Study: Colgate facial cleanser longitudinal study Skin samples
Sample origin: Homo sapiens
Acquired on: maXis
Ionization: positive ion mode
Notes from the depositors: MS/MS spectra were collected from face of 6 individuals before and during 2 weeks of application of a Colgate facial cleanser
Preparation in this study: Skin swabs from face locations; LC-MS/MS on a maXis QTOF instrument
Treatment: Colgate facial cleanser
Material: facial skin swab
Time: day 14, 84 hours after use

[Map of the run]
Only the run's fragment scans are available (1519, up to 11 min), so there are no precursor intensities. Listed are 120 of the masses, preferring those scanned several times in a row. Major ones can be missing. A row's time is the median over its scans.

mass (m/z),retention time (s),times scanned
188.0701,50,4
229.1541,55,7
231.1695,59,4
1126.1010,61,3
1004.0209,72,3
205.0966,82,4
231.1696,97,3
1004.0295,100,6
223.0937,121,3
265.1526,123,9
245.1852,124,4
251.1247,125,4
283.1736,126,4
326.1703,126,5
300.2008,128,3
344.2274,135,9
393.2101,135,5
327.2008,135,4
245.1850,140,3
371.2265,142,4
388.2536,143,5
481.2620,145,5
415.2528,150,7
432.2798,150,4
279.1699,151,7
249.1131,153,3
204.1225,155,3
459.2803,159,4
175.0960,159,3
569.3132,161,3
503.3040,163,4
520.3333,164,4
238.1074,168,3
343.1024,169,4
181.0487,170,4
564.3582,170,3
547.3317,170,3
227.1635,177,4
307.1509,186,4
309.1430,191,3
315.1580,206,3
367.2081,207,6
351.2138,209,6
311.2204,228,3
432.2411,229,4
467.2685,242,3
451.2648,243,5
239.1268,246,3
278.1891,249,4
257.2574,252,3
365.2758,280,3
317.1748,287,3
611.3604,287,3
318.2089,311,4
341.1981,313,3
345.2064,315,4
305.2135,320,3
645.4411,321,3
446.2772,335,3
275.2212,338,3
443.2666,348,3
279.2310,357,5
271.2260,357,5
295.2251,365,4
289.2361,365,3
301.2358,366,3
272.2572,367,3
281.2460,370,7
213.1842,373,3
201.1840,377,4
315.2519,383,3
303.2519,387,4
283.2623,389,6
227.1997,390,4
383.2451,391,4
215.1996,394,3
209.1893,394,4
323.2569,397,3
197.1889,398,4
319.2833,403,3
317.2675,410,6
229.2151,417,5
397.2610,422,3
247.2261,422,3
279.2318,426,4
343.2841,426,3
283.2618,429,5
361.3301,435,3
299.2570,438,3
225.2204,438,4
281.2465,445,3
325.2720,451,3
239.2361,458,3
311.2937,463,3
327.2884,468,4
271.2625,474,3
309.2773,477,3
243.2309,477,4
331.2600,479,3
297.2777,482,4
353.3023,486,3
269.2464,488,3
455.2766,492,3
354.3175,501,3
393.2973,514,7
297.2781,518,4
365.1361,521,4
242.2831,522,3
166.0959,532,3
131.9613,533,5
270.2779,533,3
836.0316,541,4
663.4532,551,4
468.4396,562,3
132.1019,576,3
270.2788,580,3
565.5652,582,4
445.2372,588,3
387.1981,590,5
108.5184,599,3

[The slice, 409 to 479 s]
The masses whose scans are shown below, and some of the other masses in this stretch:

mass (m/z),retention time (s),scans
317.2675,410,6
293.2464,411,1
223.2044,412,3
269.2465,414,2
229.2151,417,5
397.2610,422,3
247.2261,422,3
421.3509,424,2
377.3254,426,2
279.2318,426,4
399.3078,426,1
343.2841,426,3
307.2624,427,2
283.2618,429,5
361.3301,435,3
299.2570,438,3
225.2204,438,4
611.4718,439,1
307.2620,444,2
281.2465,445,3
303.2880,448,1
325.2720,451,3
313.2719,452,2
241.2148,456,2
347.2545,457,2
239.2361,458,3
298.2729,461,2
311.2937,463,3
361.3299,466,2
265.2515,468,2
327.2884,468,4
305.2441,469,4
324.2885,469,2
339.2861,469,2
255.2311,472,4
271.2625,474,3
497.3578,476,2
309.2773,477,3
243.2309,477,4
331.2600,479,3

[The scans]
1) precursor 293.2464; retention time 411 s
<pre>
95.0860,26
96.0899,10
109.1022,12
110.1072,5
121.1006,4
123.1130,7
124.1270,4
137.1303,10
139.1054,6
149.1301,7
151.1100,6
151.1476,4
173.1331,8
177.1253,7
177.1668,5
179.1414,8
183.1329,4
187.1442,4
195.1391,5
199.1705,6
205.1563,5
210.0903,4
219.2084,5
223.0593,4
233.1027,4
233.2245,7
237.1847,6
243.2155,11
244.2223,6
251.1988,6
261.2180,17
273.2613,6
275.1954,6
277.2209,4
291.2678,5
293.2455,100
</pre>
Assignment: Composition C19H33O2+; not identified further.

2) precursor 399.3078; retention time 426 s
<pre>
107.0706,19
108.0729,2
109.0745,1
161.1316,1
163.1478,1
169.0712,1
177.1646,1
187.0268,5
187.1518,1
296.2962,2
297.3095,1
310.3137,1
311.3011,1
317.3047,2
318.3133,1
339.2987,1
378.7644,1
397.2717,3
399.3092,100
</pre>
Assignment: Likely formula C21H44O5 ([M+Na]+, ion C21H44NaO5+). This ion alone may not settle the call. Estimated probability 0.90.
Peak assignments:
107.0706: C4H11O3+
163.1478: C12H19+
317.3047: C19H41O3+ loss of C2H3NaO2
399.3092: precursor

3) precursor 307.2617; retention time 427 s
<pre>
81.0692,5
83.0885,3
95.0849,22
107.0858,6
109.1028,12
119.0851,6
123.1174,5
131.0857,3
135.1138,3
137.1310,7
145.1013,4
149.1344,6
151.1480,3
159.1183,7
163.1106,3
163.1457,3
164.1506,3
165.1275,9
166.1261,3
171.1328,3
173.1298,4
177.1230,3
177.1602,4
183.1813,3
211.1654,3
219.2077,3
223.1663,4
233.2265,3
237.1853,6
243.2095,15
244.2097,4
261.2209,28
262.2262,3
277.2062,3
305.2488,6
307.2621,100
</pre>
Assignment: Composition C20H35O2+; not identified further. Estimated probability 1.00. Likely class: Fatty Acyls.
Peak assignments:
81.0692: C6H9+
95.0849: C7H11+
107.0858: C8H11+
119.0851: C9H11+ loss of C11H24O2
123.1174: C9H15+ loss of C11H20O2
131.0857: C10H11+
137.1310: C10H17+ loss of C10H18O2
145.1013: C11H13+
151.1480: C11H19+ loss of C9H16O2
163.1106: C11H15O+ loss of C9H20O
165.1275: C11H17O+ loss of C9H18O
233.2265: C17H29+ loss of C3H6O2
237.1853: C15H25O2+ loss of C5H10
243.2095: C18H27+
261.2209: C18H29O+ loss of C2H6O
307.2621: precursor

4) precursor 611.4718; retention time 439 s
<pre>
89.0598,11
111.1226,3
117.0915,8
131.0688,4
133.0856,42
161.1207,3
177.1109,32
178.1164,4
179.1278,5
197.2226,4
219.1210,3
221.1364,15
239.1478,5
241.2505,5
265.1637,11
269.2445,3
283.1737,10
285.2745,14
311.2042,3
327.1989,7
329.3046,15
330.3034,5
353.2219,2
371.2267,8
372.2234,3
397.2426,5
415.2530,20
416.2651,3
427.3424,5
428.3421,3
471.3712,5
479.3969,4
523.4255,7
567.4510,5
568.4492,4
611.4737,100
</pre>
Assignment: Likely formula C32H66O10 ([M+H]+, ion C32H67O10+). Estimated probability 0.93. Likely class: Organooxygen compounds.
Peak assignments:
89.0598: C4H9O2+
117.0915: C6H13O2+
131.0688: C6H11O3+
133.0856: C6H13O3+
177.1109: C8H17O4+
179.1278: C8H19O4+
219.1210: C10H19O5+
221.1364: C10H21O5+
239.1478: C10H23O6+
241.2505: C16H33O+
265.1637: C12H25O6+
283.1737: C12H27O7+
311.2042: C14H31O7+
327.1989: C14H31O8+
329.3046: C20H41O3+
371.2267: C16H35O9+
397.2426: C18H37O9+
415.2530: C18H39O10+ loss of C14H28
479.3969: C26H55O7+ loss of C6H12O3
611.4737: precursor
Chance of each structure for C32H66O10 [M+H]+:
0.18 CCCCCCCCCCCCCCOCCOCCOCCOCCOCCOCCOCCOCCOCCO
0.82 none of these

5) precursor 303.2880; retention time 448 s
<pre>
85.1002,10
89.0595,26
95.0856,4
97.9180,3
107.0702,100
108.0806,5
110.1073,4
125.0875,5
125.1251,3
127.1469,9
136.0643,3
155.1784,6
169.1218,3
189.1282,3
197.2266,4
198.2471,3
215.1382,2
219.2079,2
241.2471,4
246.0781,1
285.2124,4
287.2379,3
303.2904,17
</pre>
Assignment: Likely formula C18H38O3 ([M+H]+, ion C18H39O3+). Estimated probability 0.95.
Peak assignments:
85.1002: C6H13+
107.0702: C4H11O3+ loss of C14H28
127.1469: C9H19+ loss of C9H20O3
155.1784: C11H23+ loss of C7H16O3
197.2266: C14H29+ loss of C4H10O3
303.2904: precursor
Chance of each structure for C18H38O3 [M+H]+:
0.52 2-(2-tetradecoxyethoxy)ethanol, CCCCCCCCCCCCCCOCCOCCO
0.48 none of these

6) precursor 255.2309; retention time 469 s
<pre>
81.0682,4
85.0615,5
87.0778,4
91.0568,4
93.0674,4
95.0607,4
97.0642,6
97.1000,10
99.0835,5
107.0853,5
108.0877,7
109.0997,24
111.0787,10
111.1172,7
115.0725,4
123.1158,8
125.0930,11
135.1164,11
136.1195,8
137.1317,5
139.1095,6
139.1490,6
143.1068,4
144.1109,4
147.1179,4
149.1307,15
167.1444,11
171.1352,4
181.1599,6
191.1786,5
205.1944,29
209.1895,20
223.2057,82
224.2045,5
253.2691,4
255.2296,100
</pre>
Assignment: Tentatively the lipid FA 15:1 methyl ester (C16H30O2, [M+H]+). Estimated probability 0.61.
Peak assignments:
97.0642: C6H9O+ loss of C10H22O
97.1000: C7H13+ loss of C9H18O2
107.0853: C8H11+
109.0997: C8H13+ loss of C8H18O2
111.1172: C8H15+ loss of C8H16O2
123.1158: C9H15+ loss of C7H16O2
135.1164: C10H15+
137.1317: C10H17+ loss of C6H14O2
139.1490: C10H19+ loss of C6H12O2
143.1068: C8H15O2+ loss of C8H16
191.1786: C14H23+
205.1944: C15H25+
209.1895: C14H25O+ loss of C2H6O
223.2057: C15H27O+ loss of CH4O
255.2296: precursor

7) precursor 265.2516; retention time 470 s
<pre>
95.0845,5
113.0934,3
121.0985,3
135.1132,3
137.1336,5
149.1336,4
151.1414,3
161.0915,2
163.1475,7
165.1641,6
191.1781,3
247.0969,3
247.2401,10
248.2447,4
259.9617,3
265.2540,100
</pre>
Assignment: Likely formula C18H32O ([M+H]+, ion C18H33O+).

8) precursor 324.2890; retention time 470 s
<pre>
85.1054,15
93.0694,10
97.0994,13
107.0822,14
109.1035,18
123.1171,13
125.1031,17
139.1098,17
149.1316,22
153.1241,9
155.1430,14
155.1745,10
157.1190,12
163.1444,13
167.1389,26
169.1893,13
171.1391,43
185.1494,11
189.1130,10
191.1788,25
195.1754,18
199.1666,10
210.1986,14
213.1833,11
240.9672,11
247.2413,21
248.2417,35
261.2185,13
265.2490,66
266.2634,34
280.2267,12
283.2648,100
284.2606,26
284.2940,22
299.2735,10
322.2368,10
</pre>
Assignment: Composition C20H38NO2+; not identified further.

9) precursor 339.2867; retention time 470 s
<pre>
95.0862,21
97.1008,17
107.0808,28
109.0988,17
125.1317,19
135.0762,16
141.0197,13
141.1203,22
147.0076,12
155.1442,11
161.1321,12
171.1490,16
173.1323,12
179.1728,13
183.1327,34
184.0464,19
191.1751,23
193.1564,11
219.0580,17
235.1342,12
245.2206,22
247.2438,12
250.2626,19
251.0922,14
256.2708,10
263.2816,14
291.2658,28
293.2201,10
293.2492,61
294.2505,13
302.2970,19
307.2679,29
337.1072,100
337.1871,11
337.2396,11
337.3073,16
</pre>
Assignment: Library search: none. Formula: undetermined. Low-mass fragments fit 125.1317 C9H17+, 107.0808 C3H11N2O2+, 97.1008 C7H13+, 95.0862 C7H11+.

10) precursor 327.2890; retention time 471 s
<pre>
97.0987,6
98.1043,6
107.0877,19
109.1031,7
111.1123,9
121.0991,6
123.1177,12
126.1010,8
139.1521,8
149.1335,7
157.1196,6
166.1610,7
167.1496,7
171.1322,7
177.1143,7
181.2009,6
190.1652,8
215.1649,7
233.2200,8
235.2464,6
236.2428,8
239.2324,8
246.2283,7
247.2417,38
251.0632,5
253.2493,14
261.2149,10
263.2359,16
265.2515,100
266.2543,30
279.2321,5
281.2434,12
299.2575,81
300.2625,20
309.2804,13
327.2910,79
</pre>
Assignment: Likely formula C20H38O3 ([M+H]+, ion C20H39O3+). Estimated probability 0.72.
Peak assignments:
123.1177: C9H15+
215.1649: C12H23O3+ loss of C8H16
247.2417: C18H31+
263.2359: C18H31O+
265.2515: C18H33O+ loss of C2H6O2
279.2321: C18H31O2+
299.2575: C18H35O3+ loss of C2H4
309.2804: C20H37O2+ loss of H2O
327.2910: precursor

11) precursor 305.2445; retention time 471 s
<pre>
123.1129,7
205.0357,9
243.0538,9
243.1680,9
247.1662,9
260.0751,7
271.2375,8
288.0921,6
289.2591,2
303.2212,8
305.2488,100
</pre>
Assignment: Ion formula probably C20H33O2+. This scan alone may not settle the call.

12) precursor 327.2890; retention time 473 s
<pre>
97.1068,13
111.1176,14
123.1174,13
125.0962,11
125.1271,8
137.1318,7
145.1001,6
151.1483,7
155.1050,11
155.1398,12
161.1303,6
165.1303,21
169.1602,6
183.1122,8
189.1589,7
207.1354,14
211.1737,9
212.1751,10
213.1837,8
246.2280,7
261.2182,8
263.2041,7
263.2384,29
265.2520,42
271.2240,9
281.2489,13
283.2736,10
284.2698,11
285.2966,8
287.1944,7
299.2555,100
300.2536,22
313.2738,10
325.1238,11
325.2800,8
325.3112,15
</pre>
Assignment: Ion formula probably C20H39O3+. Estimated probability 0.84.
Peak assignments:
111.1176: C8H15+
123.1174: C9H15+
125.0962: C8H13O+
137.1318: C10H17+ loss of C10H22O3
145.1001: C11H13+
151.1483: C11H19+ loss of C9H20O3
155.1050: C9H15O2+ loss of C11H24O
213.1837: C13H25O2+ loss of C7H14O
263.2384: C18H31O+
265.2520: C18H33O+ loss of C2H6O2
271.2240: C16H31O3+ loss of C4H8
281.2489: C18H33O2+ loss of C2H6O
299.2555: C18H35O3+ loss of C2H4
313.2738: C19H37O3+ loss of CH2
Chance of each structure for C20H38O3 [M+H]+:
0.09 ethyl 8-(3-octyloxiran-2-yl)octanoate, CCCCCCCCC1OC1CCCCCCCC(=O)OCC
0.03 ethyl 3-oxooctadecanoate, CCCCCCCCCCCCCCCC(=O)CC(=O)OCC
0.88 none of these

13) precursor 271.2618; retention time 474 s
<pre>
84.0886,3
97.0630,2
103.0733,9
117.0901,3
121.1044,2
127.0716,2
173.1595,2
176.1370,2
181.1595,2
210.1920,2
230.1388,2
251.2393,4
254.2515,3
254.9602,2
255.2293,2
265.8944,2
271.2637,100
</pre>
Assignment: Composition C17H35O2+; not identified further. This scan alone may not settle the call.

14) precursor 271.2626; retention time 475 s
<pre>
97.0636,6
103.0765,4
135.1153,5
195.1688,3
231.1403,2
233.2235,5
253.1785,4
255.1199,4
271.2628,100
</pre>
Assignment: Ion formula probably C17H35O2+.

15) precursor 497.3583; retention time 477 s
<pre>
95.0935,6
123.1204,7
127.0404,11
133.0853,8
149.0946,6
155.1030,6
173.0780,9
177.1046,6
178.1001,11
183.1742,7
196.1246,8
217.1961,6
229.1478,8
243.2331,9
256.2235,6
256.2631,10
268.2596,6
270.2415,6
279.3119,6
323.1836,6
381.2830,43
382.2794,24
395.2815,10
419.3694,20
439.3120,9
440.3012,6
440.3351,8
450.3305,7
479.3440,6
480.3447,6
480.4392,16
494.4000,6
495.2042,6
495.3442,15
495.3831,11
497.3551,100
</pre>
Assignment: Composition C30H50NaO4+; not identified further. This scan alone may not settle the call.

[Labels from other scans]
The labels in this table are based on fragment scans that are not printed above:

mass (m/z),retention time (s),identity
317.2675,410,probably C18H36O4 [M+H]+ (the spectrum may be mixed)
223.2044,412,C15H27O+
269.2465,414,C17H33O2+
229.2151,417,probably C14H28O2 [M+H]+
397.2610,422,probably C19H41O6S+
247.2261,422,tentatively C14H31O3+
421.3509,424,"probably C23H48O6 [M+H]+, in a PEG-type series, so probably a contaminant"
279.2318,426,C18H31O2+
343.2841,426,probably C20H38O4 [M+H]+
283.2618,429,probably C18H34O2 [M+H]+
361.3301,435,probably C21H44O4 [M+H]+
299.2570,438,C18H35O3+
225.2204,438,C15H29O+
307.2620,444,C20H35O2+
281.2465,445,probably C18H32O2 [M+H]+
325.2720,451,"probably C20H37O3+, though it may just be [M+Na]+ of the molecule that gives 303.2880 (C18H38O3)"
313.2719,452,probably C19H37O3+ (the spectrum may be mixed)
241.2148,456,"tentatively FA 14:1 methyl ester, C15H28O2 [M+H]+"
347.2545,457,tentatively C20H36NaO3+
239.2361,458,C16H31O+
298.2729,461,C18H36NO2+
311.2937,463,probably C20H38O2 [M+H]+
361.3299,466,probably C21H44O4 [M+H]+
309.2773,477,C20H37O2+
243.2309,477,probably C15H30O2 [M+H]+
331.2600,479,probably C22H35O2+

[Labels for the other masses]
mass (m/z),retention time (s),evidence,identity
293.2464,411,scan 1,probably C19H33O2+
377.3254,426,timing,probably [M+H]+ of the molecule that gives 399.3078 (C21H44O5)
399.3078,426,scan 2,probably C21H44O5 [M+Na]+
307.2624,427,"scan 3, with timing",probably [M+H-2H2O]+ of the molecule that gives 343.2841 (C20H38O4)
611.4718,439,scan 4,probably C32H66O10 [M+H]+
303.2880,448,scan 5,probably C18H38O3 [M+H]+
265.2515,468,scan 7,probably C18H32O [M+H]+
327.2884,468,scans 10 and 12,probably C20H38O3 [M+H]+
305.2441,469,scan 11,tentatively C20H33O2+
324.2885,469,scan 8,probably C20H38NO2+
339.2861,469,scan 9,unlabelled
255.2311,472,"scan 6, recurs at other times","tentatively FA 15:1 methyl ester, C16H30O2 [M+H]+ (perhaps background, or a peak's tail)"
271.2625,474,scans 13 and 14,probably C17H35O2+
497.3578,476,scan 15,probably C30H50NaO4+

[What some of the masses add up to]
- At 426 s, 2 masses probably come from one molecule, C21H44O5: 399.3078 [M+Na]+ and 377.3254 [M+H]+.
- At 426 s, 2 masses probably come from one molecule, C20H38O4: 343.2841 [M+H]+ and 307.2624 [M+H-2H2O]+.